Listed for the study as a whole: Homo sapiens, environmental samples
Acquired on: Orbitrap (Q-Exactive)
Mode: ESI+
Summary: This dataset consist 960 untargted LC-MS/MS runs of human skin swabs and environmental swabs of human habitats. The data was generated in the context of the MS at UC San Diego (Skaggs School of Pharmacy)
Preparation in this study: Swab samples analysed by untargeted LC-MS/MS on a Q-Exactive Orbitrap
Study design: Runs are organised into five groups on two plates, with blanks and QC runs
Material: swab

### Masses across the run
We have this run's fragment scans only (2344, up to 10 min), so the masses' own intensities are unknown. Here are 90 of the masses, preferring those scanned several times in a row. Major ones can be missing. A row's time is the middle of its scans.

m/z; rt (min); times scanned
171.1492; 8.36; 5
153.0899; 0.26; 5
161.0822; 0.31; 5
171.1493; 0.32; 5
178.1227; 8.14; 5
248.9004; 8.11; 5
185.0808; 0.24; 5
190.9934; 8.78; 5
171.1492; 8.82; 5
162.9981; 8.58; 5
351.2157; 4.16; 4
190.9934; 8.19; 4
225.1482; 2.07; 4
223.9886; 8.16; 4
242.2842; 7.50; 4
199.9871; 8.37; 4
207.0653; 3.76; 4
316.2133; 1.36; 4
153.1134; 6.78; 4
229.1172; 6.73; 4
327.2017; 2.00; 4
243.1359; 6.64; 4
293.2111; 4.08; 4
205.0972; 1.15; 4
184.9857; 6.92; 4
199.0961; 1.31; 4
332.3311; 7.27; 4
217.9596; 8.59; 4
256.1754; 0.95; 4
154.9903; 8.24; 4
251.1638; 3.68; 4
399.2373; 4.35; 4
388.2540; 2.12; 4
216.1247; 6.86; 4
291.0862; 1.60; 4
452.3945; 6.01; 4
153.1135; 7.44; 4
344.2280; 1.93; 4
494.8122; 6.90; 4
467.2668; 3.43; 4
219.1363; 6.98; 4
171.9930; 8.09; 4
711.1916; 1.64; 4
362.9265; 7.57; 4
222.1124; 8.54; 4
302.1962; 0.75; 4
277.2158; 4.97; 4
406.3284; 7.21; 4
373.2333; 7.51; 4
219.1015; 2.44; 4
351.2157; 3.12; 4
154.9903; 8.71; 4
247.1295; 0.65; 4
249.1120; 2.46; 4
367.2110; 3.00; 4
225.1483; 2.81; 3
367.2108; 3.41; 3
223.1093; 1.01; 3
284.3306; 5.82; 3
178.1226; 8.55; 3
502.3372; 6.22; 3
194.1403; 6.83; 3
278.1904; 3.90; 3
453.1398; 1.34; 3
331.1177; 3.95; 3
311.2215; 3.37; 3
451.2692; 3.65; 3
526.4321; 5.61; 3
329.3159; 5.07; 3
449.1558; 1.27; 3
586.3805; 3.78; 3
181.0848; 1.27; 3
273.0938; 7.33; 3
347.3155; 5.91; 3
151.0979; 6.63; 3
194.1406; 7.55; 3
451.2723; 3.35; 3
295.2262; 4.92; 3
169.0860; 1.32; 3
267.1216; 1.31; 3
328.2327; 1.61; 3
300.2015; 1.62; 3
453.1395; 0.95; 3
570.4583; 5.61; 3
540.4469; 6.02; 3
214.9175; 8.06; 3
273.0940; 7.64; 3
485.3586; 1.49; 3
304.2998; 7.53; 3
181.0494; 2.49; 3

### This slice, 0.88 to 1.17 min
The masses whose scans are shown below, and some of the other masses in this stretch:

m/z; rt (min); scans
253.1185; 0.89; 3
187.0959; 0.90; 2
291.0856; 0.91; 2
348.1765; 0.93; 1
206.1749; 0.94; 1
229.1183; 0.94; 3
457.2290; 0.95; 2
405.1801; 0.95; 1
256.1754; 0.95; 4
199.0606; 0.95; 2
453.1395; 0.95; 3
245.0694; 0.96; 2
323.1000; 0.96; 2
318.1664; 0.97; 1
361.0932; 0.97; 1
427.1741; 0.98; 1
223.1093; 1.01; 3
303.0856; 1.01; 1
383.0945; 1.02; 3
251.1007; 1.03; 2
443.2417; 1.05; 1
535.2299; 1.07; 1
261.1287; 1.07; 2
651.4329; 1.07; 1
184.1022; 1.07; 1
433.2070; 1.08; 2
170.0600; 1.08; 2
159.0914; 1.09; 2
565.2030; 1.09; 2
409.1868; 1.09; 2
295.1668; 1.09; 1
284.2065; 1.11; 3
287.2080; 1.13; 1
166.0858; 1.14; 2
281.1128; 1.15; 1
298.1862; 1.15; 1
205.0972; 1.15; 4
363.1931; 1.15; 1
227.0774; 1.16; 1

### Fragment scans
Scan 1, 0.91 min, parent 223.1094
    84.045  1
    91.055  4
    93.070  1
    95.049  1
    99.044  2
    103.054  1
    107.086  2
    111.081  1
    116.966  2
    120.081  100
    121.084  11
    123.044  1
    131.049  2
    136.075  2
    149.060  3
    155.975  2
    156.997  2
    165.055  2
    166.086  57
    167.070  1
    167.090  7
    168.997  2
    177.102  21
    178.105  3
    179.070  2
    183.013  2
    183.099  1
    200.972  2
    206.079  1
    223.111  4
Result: Tentatively Glycyl-phenylalanine, NCC(=O)NC(Cc1ccccc1)C(=O)O or a related isomer (C11H14N2O3, [M+H]+).
Annotated peaks: 91.055: C7H7+; 120.081: C8H10N+; 166.086: C9H12NO2+ (loss of C2H3NO); 177.102: C10H13N2O+ (loss of CH2O2)
Candidates for C11H14N2O3 [M+H]+, with the chance of each: 0.11 Glycyl-phenylalanine, NCC(=O)NC(Cc1ccccc1)C(=O)O; 0.89 something else

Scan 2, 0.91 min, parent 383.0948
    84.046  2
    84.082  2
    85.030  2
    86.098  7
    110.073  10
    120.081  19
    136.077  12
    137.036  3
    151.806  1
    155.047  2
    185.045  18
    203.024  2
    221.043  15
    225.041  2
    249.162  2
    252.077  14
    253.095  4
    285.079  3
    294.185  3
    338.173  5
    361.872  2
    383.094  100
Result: Neutral losses: C6H10O5 to 221.043. Low-mass fragments fit 120.081 C8H10N+. Often a marker: 120.081 (phenylalanine immonium); isomers are possible. Formula: undetermined. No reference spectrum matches.

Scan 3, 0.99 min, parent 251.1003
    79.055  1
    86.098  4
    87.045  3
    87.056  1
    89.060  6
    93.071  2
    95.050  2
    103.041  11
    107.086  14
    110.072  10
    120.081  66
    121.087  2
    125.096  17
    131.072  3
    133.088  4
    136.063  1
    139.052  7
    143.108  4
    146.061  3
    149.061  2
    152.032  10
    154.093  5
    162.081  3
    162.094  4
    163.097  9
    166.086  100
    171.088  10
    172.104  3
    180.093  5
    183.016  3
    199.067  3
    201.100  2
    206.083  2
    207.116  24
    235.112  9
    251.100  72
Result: Likely formula C10H16N2O4 ([M+Na]+, ion C10H16N2NaO4+). A better scan would help confirm this.
Annotated peaks: 89.060: C4H9O2+; 107.086: C8H11+; 120.081: C8H10N+; 125.096: C8H13O+; 152.032: C5H7NNaO3+ (loss of C5H9NO); 163.097: C7H15O4+ (loss of C3HN2Na); 166.086: C9H12NO2+ (loss of CH4NNaO2); 251.100: C10H16N2NaO4+ precursor
Candidates for C10H16N2O4 [M+Na]+, with the chance of each: 0.23 3-(3,6-dioxo-5-propan-2-ylpiperazin-2-yl)propanoic acid, CC(C)C1NC(=O)C(CCC(=O)O)NC1=O; 0.77 something else

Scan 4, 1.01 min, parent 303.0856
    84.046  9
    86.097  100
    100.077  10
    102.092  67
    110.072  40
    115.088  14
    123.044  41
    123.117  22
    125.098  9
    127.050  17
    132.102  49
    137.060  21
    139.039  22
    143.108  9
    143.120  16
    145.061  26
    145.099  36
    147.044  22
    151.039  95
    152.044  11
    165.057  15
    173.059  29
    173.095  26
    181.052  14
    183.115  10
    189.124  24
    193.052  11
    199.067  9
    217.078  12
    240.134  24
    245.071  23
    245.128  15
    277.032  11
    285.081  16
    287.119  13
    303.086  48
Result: Low-mass fragments fit 145.061 C5H9N2O3+, 139.039 C7H7O3+, 132.102 C6H14NO2+, 127.050 C5H7N2O2+, 123.044 C7H7O2+, 102.092 C5H12NO+, 86.097 C5H12N+. Often a marker: 86.097 (leucine or isoleucine immonium); isomers are possible. Formula: undetermined. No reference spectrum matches.

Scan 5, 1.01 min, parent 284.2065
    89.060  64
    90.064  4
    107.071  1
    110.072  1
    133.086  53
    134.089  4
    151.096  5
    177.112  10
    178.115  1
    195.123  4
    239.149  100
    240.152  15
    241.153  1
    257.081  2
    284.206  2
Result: [M+NH4]+ of C12H26O6; best candidate, uncertain: 3,6,9,12,15-Pentaoxaheptadecan-1-ol, CCOCCOCCOCCOCCOCCO.
Annotated peaks: 89.060: C4H9O2+; 133.086: C6H13O3+; 151.096: C6H15O4+; 195.123: C8H19O5+ (loss of C4H11NO); 239.149: C10H23O6+ (loss of C2H7N); 284.206: C12H30NO6+ precursor
Candidates for C12H26O6 [M+NH4]+, with the chance of each: 0.55 3,6,9,12,15-Pentaoxaheptadecan-1-ol, CCOCCOCCOCCOCCOCCO; 0.45 something else

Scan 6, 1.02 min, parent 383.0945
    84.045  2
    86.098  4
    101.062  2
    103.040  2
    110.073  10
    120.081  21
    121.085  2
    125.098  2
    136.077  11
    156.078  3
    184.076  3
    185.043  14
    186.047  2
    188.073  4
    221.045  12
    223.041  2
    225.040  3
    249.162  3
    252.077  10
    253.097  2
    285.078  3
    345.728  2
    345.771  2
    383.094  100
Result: Low-mass fragments fit 120.081 C8H10N+, 103.040 C4H7O3+. Often a marker: 120.081 (phenylalanine immonium); isomers are possible. Formula: undetermined. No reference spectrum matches.

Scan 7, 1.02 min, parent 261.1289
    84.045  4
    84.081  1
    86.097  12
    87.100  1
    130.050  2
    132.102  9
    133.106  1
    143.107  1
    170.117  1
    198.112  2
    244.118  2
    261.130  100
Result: Low-mass fragments fit 86.097 C5H12N+, 84.045 C4H6NO+. Often a marker: 86.097 (leucine or isoleucine immonium), 84.045 (glutamate or glutamine fragment); isomers are possible. Formula: undetermined. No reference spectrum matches.

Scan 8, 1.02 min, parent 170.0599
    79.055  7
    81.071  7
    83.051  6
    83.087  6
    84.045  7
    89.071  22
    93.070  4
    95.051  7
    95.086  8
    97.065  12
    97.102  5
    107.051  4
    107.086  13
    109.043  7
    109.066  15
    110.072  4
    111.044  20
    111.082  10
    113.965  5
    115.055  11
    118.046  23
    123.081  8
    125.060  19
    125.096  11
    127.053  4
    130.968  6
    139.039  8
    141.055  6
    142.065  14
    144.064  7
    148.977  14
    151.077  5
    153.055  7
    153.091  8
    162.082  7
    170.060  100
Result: Composition C11H8NO+; not identified further. This ion alone may not settle the call. Some main peaks are unassigned, so the spectrum may be mixed.

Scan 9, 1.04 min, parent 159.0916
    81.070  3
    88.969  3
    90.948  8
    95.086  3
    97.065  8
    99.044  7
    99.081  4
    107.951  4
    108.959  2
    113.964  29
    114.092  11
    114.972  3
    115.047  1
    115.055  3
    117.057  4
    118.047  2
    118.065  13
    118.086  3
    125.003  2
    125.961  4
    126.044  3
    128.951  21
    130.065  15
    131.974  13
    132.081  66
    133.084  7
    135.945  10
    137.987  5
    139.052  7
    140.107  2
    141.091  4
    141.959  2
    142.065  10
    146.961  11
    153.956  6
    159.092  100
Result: Likely formula C10H10N2 ([M+H]+, ion C10H11N2+).

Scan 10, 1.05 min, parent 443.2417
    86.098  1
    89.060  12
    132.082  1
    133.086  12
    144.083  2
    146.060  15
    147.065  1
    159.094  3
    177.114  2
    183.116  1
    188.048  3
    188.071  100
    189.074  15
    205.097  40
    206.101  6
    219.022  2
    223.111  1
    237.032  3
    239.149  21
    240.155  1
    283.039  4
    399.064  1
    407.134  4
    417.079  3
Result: Low-mass fragments fit 133.086 C6H13O3+, 89.060 C4H9O2+. Formula: undetermined. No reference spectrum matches.

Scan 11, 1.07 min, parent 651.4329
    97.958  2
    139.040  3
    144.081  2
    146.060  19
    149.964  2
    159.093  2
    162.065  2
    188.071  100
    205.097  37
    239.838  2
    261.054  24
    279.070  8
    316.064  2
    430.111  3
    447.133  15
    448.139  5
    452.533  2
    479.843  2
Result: Tentative composition C39H59N2O6+.
Annotated peaks: 146.060: C9H8NO+; 188.071: C11H10NO2+; 205.097: C11H13N2O2+; 261.054: C17H9O3+

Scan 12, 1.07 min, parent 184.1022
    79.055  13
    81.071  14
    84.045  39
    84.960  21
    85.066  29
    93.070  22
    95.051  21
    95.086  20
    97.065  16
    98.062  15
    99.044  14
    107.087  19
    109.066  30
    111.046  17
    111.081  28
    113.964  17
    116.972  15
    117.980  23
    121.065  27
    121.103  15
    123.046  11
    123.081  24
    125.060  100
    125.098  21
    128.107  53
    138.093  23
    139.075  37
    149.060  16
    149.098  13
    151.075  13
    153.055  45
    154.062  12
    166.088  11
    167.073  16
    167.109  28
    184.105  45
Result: Tentative composition C6H11N6O+. The selected precursor is its M+1 isotope peak.

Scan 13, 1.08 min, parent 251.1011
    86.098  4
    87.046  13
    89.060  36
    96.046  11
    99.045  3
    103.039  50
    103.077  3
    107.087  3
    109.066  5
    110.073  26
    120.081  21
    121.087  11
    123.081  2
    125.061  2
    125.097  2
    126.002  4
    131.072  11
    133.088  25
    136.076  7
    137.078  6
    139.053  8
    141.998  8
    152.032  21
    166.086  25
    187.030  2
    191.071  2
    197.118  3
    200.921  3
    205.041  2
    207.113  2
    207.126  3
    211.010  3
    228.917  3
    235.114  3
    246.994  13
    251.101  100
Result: Tentative composition C10H16N2NaO4+. A better scan would help confirm this.
Annotated peaks: 89.060: C4H9O2+; 103.039: C4H7O3+; 109.066: C7H9O+; 120.081: C8H10N+; 123.081: C8H11O+; 131.072: C9H9N+•; 133.088: C9H11N+•; 136.076: C8H10NO+; 152.032: C5H7NNaO3+ (loss of C5H9NO); 166.086: C9H12NO2+ (loss of CH4NNaO2); 251.101: C10H16N2NaO4+ precursor
Candidates for C10H16N2O4 [M+Na]+, with the chance of each: 0.23 3-(3,6-dioxo-5-propan-2-ylpiperazin-2-yl)propanoic acid, CC(C)C1NC(=O)C(CCC(=O)O)NC1=O; 0.77 something else

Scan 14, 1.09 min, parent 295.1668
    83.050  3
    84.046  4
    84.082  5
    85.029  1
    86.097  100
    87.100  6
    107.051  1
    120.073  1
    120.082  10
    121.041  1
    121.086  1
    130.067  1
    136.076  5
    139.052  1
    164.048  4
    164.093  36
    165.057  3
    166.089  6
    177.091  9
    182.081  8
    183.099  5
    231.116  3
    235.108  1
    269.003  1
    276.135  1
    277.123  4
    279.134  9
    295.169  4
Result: Low-mass fragments fit 164.093 C7H10N5+, 136.076 C8H10NO+, 86.097 C5H12N+. Often a marker: 86.097 (leucine or isoleucine immonium); isomers are possible. Formula: undetermined. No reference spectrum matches.

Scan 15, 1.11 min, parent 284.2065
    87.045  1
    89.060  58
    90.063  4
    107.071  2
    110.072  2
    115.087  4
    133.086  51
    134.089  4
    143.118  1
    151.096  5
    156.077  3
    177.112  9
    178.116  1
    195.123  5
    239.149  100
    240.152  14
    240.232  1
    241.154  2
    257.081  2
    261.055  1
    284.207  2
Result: [M+NH4]+ of C12H26O6; best candidate, uncertain: 3,6,9,12,15-Pentaoxaheptadecan-1-ol, CCOCCOCCOCCOCCOCCO. Likely class: Organooxygen compounds.
Annotated peaks: 89.060: C4H9O2+; 133.086: C6H13O3+; 151.096: C6H15O4+; 195.123: C8H19O5+ (loss of C4H11NO); 239.149: C10H23O6+ (loss of C2H7N); 284.207: C12H30NO6+ precursor
Candidates for C12H26O6 [M+NH4]+, with the chance of each: 0.55 3,6,9,12,15-Pentaoxaheptadecan-1-ol, CCOCCOCCOCCOCCOCCO; 0.45 something else

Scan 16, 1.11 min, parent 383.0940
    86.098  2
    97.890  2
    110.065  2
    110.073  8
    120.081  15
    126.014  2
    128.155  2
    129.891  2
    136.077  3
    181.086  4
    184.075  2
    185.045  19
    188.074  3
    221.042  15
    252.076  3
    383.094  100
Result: Neutral losses: C6H10O5 to 221.042. Low-mass fragments fit 120.081 C8H10N+. Often a marker: 120.081 (phenylalanine immonium); isomers are possible. Formula: undetermined. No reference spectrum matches.

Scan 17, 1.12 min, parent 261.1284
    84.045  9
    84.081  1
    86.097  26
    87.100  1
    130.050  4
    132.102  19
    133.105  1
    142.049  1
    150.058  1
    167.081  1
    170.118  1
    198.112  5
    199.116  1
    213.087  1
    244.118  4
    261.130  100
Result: Low-mass fragments fit 132.102 C6H14NO2+, 130.050 C5H8NO3+, 86.097 C5H12N+, 84.045 C4H6NO+. Often a marker: 86.097 (leucine or isoleucine immonium), 84.045 (glutamate or glutamine fragment); isomers are possible. Formula: undetermined. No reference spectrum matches.

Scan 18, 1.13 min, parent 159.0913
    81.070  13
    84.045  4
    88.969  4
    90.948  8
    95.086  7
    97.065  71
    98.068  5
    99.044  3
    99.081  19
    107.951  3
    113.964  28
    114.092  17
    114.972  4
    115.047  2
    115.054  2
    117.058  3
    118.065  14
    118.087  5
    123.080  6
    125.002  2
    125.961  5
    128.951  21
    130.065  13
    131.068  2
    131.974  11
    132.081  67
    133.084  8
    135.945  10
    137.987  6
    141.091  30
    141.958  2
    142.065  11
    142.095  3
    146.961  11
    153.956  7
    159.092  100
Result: Tentative composition C10H11N2+. A better scan would help confirm this.

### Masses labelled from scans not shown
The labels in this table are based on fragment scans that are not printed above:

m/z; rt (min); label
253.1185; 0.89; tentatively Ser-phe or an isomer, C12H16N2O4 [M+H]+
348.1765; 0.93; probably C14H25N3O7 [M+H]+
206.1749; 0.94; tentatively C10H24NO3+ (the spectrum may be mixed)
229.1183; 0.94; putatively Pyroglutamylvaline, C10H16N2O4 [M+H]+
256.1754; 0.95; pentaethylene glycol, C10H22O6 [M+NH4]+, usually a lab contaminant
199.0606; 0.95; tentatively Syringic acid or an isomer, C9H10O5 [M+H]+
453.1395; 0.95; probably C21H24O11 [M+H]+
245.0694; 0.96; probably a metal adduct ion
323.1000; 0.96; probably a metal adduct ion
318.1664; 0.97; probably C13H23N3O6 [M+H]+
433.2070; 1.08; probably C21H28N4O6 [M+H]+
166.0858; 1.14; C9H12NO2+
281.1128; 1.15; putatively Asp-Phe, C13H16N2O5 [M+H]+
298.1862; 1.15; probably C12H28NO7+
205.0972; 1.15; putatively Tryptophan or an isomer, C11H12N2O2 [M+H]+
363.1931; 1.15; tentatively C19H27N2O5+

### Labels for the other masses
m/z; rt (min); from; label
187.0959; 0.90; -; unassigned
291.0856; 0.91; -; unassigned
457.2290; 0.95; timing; probably [2M+H]+ of the molecule that gives 229.1183 (putatively Pyroglutamylvaline)
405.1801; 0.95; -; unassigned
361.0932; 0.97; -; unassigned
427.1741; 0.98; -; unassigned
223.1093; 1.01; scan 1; tentatively Glycyl-phenylalanine or an isomer, C11H14N2O3 [M+H]+
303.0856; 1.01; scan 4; unassigned
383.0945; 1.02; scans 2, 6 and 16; unassigned
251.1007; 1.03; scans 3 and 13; probably C10H16N2O4 [M+Na]+
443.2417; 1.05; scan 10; unassigned
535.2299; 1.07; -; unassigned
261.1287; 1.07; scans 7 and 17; unassigned
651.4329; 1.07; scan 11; tentatively C39H59N2O6+
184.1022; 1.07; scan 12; perhaps an isotope peak of C6H11N6O+
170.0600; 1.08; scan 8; probably C11H8NO+ (the spectrum may be mixed)
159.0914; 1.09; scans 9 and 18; probably C10H10N2 [M+H]+
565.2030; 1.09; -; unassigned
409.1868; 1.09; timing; probably [2M+H]+ of the molecule that gives 205.0972 (putatively Tryptophan or an isomer)
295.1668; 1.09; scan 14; unassigned
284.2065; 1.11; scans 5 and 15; tentatively 3,6,9,12,15-Pentaoxaheptadecan-1-ol, C12H26O6 [M+NH4]+, usually a lab contaminant
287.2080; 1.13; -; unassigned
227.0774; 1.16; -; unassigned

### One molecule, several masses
- At 0.94 min, 2 masses probably come from one molecule, putatively Pyroglutamylvaline (C10H16N2O4): 229.1183 [M+H]+ and 457.2290 [2M+H]+.
- At 1.15 min, 2 masses probably come from one molecule, putatively Tryptophan or an isomer (C11H12N2O2): 205.0972 [M+H]+ and 409.1868 [2M+H]+.